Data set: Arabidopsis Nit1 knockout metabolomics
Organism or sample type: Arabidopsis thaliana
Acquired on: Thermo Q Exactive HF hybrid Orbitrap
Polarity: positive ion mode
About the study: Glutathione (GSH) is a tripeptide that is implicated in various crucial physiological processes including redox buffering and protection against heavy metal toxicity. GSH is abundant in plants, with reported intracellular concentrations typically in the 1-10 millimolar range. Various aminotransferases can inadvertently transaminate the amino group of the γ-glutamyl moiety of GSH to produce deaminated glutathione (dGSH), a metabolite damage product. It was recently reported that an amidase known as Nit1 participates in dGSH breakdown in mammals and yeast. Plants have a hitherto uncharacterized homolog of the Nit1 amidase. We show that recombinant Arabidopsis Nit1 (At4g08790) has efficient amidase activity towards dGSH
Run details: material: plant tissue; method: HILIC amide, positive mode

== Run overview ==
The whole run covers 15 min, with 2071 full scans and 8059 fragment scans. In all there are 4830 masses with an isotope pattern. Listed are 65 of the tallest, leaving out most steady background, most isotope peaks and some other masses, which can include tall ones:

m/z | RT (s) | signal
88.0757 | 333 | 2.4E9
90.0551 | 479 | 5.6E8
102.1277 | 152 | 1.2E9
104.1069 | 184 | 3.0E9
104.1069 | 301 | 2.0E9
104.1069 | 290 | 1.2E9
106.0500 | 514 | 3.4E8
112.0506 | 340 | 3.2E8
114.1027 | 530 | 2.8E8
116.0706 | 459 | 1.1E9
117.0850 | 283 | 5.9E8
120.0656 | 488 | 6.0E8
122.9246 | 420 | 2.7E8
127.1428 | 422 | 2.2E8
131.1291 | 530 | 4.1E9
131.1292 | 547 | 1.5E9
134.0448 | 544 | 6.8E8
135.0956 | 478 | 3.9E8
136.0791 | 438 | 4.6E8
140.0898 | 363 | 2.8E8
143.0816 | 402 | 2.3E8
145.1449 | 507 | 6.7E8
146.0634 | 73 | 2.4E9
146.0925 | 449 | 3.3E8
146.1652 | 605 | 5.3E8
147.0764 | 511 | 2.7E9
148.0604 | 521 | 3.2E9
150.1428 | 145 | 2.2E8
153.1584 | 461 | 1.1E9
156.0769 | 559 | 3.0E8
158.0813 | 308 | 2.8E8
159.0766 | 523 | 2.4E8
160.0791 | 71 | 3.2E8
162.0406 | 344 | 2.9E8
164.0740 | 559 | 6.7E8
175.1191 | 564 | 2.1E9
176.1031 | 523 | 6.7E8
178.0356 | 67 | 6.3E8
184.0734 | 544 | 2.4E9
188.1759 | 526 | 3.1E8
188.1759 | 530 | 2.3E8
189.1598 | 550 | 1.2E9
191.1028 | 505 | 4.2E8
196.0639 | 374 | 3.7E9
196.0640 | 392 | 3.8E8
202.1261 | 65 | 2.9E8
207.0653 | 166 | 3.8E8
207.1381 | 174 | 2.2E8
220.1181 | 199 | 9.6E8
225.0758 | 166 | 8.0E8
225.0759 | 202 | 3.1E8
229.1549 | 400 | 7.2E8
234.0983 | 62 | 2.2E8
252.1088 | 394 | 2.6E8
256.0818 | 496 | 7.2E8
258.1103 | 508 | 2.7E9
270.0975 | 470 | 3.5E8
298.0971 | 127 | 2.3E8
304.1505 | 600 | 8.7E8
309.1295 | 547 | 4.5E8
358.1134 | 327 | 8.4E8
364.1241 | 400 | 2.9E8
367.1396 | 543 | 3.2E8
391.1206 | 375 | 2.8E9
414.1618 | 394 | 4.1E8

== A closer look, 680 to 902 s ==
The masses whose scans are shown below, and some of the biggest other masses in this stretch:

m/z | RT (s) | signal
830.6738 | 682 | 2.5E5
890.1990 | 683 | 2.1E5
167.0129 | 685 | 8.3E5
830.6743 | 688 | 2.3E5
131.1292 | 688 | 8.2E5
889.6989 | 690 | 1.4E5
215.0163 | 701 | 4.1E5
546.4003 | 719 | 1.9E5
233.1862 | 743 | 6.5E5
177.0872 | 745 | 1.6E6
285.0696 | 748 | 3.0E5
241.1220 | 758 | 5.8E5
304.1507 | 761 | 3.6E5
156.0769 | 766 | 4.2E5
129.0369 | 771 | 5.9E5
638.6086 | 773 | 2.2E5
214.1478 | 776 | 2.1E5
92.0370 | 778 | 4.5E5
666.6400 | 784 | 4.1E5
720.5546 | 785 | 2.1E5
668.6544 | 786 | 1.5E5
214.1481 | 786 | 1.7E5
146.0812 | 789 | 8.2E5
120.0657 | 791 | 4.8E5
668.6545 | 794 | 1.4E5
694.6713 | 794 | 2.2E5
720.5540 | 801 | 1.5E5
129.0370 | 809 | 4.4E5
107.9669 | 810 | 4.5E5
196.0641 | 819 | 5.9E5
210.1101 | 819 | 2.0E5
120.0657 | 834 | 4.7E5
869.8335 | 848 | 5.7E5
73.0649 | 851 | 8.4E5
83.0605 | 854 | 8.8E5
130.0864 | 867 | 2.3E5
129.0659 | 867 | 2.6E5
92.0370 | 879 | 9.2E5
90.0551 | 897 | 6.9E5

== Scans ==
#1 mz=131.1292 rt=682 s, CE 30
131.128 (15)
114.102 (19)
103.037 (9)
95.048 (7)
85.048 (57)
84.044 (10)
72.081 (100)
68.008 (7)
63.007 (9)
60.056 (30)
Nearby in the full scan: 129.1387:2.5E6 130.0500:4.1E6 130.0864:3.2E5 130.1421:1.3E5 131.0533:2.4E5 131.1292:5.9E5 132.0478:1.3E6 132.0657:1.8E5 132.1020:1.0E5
[M+H]+ of C5H14N4; best candidate, uncertain: Agmatine, N=C(N)NCCCCN. (p = 0.69). Class: Organonitrogen compounds.
Structure candidates for C5H14N4 [M+H]+, most likely first: 0.69 Agmatine, N=C(N)NCCCCN; 0.31 none of these
Peaks: 72.081: C4H10N+ (loss of CH5N3); 114.102: C5H12N3+ (loss of NH3); 131.128: C5H15N4+ (precursor)

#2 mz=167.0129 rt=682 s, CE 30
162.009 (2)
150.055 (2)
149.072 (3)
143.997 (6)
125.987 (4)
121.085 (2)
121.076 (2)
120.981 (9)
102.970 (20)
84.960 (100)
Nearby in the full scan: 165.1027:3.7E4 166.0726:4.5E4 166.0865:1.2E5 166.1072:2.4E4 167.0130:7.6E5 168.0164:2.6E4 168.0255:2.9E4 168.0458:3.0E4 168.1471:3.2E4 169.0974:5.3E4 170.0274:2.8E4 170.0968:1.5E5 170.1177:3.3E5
Reads as inorganic or metal-containing ion. (p = 0.80)

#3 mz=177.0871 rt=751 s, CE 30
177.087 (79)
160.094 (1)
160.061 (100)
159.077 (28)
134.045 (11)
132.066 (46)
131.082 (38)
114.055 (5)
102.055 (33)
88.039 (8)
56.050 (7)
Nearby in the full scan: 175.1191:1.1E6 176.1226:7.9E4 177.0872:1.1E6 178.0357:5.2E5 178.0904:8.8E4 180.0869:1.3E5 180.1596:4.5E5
[M+H]+ of C6H12N2O4, probably 2-[2-aminoethyl(carboxymethyl)amino]acetic acid, NCCN(CC(=O)O)CC(=O)O. (p = 0.71). Class: Carboxylic acids and derivatives.
Structure candidates for C6H12N2O4 [M+H]+, most likely first: 0.71 2-[2-aminoethyl(carboxymethyl)amino]acetic acid, NCCN(CC(=O)O)CC(=O)O; 0.04 Ethylenediaminediacetic acid, O=C(O)CNCCNCC(=O)O; 0.25 none of these
Peaks: 56.050: C3H6N+; 88.039: C3H6NO2+ (loss of C3H7NO2); 102.055: C4H8NO2+ (loss of C2H5NO2); 114.055: C5H8NO2+ (loss of CH5NO2); 131.082: C5H11N2O2+ (loss of CH2O2); 132.066: C5H10NO3+ (loss of CH3NO); 134.045: C4H8NO4+ (loss of C2H5N); 159.077: C6H11N2O3+ (loss of H2O); 160.061: C6H10NO4+ (loss of NH3); 177.087: C6H13N2O4+ (precursor)

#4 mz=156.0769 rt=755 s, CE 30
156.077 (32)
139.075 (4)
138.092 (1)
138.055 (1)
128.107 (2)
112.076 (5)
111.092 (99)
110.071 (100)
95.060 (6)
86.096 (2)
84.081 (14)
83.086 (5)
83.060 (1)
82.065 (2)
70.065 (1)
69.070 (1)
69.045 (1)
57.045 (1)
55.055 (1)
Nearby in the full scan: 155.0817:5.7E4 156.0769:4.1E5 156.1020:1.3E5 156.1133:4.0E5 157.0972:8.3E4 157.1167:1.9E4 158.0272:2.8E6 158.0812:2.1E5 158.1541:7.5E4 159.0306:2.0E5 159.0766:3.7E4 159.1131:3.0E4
[M+H]+ of C6H9N3O2, probably histidine, NC(Cc1c[nH]cn1)C(=O)O. (p = 0.76) Class: Carboxylic acids and derivatives. The spectrum may be mixed.
Structure candidates for C6H9N3O2 [M+H]+, most likely first: 0.76 histidine, NC(Cc1c[nH]cn1)C(=O)O; 0.24 none of these
Peaks: 84.081: C5H10N+ (loss of CN2O2); 95.060: C5H7N2+ (loss of CH3NO2); 110.071: C5H8N3+ histidine immonium; 156.077: C6H10N3O2+ (precursor)

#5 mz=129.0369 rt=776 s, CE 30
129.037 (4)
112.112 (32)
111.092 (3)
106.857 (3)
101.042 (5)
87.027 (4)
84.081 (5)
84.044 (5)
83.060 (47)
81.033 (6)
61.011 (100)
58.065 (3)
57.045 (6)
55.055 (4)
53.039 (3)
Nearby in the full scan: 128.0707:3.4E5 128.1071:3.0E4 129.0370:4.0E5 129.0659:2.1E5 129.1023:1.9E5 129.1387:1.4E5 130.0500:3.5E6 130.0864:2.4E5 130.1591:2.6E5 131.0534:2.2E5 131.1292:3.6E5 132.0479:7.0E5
Ion formula probably C6H9OS+. (p = 0.60) The spectrum may be mixed.
Structure candidates for C6H8OS [M+H]+, most likely first: 0.48 Furfuryl methyl sulfide, CSCc1ccco1; 0.52 none of these
Peaks: 55.055: C4H7+ (loss of C2H2OS); 61.011: C2H5S+ (loss of C4H4O); 81.033: C5H5O+ (loss of CH4S); 101.042: C5H9S+ (loss of CO); 129.037: C6H9OS+ (precursor)

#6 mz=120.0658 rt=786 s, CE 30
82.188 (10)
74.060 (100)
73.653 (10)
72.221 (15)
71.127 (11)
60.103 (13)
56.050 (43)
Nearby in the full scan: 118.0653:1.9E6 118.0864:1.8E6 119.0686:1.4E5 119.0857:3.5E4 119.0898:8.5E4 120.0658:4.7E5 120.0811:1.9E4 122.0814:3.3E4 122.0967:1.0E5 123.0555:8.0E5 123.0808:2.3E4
Ion C4H10NO3+, likely [M+H]+ of C4H9NO3; structure open. (p = 0.99). Class: Carboxylic acids and derivatives.
Peaks: 56.050: C3H6N+ (loss of CH2O2 + H2O); 74.060: C3H8NO+ (loss of CH2O2)

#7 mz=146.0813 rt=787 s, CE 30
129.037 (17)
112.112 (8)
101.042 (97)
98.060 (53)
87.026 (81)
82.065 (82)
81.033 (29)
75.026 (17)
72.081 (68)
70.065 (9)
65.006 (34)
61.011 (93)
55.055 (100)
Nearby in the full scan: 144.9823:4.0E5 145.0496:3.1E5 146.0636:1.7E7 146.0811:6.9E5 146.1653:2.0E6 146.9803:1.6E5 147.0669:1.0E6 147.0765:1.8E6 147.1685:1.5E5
[M+H]+ of C6H11NO3; a weak lead is N-Isobutyrylglycine, CC(C)C(=O)NCC(=O)O or something close to it. The spectrum may be mixed.

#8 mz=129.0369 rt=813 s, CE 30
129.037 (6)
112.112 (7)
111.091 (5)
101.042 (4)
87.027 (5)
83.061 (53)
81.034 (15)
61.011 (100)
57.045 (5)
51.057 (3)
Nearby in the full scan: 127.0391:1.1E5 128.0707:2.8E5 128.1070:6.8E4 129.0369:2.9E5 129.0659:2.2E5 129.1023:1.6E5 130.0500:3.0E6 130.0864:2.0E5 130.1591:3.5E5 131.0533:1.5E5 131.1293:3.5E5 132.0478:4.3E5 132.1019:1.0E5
[M+H]+ of C6H8OS; best candidate, uncertain: Furfuryl methyl sulfide, CSCc1ccco1. (p = 0.64) The spectrum may be mixed.
Structure candidates for C6H8OS [M+H]+, most likely first: 0.64 Furfuryl methyl sulfide, CSCc1ccco1; 0.36 none of these
Peaks: 61.011: C2H5S+ (loss of C4H4O); 81.034: C5H5O+ (loss of CH4S); 87.027: C4H7S+ (loss of C2H2O); 101.042: C5H9S+ (loss of CO); 129.037: C6H9OS+ (precursor)

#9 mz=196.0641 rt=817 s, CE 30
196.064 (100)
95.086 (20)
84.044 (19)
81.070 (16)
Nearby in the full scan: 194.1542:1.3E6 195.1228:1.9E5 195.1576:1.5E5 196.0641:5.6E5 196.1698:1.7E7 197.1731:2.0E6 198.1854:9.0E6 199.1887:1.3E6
Ion formula probably C6H14NO4S+. A better scan would help confirm this. (p = 0.87) The spectrum may be mixed.
Peaks: 81.070: C6H9+; 84.044: C4H6NO+; 196.064: C6H14NO4S+ (precursor)

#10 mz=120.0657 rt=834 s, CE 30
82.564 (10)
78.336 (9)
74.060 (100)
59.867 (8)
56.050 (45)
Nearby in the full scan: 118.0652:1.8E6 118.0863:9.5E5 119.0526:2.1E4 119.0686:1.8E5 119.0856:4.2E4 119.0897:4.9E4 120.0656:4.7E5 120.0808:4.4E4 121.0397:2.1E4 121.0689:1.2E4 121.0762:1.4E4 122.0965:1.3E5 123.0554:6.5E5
Ion C4H10NO3+, likely [M+H]+ of C4H9NO3; structure open. (p = 0.99). Class: Carboxylic acids and derivatives.
Peaks: 56.050: C3H6N+ (loss of CH2O2 + H2O); 74.060: C3H8NO+ (loss of CH2O2)

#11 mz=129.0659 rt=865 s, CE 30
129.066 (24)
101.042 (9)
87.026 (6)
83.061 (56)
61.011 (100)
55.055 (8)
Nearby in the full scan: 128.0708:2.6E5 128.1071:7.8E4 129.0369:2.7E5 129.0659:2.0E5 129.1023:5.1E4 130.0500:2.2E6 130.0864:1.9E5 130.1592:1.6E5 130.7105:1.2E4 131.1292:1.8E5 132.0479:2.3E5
Ion C5H9N2O2+, likely [M+H]+ of C5H8N2O2; structure open. Much of the strong signal is not assigned to this ion. The spectrum may be mixed.

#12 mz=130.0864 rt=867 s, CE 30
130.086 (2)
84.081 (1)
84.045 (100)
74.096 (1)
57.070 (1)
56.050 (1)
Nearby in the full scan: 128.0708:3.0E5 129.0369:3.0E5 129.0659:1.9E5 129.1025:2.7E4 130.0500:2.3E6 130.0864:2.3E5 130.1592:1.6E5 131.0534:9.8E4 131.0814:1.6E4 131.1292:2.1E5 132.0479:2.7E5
[M+H]+ of C6H11NO2; best candidate, uncertain: Pipecolic acid, O=C(O)C1CCCCN1. (p = 0.65) Class: Carboxylic acids and derivatives. The spectrum may be mixed.
Structure candidates for C6H11NO2 [M+H]+, most likely first: 0.65 Pipecolic acid, O=C(O)C1CCCCN1; 0.35 none of these
Peaks: 84.045: C4H6NO+ (loss of C2H6O); 130.086: C6H12NO2+ (precursor)

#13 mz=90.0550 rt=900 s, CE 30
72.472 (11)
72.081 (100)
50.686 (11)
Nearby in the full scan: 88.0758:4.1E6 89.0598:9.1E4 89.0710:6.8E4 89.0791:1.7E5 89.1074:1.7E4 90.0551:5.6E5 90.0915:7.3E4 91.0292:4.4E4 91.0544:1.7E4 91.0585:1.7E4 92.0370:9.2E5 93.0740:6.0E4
The ion is C3H8NO2+. A better scan would help confirm this. Much of the strong signal is not assigned to this ion.

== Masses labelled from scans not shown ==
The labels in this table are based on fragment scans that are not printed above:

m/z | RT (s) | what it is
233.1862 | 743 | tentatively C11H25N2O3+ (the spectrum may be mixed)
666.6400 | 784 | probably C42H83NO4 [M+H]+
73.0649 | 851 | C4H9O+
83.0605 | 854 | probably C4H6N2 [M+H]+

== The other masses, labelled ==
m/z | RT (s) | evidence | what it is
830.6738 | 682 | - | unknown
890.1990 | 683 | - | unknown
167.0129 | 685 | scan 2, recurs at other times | probably an inorganic or metal-containing ion (perhaps background, or a peak's tail)
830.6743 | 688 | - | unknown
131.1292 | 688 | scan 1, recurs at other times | tentatively Agmatine, C5H14N4 [M+H]+ (perhaps background, or a peak's tail)
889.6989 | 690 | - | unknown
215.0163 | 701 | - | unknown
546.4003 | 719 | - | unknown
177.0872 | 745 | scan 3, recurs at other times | likely 2-[2-aminoethyl(carboxymethyl)amino]acetic acid, C6H12N2O4 [M+H]+, usually a lab contaminant (perhaps background, or a peak's tail)
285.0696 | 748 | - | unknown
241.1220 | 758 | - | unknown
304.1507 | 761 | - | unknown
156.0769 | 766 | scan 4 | likely histidine, C6H9N3O2 [M+H]+ (the spectrum may be mixed)
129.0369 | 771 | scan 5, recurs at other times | tentatively C6H9OS+ (the spectrum may be mixed) (perhaps background, or a peak's tail)
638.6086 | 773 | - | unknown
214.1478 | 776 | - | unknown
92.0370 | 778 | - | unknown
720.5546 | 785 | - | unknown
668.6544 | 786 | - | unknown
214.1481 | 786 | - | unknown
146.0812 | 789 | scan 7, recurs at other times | tentatively N-Isobutyrylglycine or an isomer, C6H11NO3 [M+H]+ (the spectrum may be mixed) (perhaps background, or a peak's tail)
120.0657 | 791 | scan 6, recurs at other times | probably C4H9NO3 [M+H]+ (perhaps background, or a peak's tail)
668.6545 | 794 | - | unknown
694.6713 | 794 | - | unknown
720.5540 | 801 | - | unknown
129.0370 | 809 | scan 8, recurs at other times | tentatively Furfuryl methyl sulfide, C6H8OS [M+H]+ (the spectrum may be mixed) (perhaps background, or a peak's tail)
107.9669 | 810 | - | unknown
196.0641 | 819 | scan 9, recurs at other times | tentatively C6H14NO4S+ (the spectrum may be mixed) (perhaps background, or a peak's tail)
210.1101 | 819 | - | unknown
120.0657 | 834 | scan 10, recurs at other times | probably C4H9NO3 [M+H]+ (perhaps background, or a peak's tail)
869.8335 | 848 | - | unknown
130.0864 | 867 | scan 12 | tentatively Pipecolic acid, C6H11NO2 [M+H]+ (the spectrum may be mixed)
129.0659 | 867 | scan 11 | probably C5H8N2O2 [M+H]+ (the spectrum may be mixed)
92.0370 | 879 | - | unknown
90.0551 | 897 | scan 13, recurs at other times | probably C3H8NO2+ (the spectrum may be mixed) (perhaps background, or a peak's tail)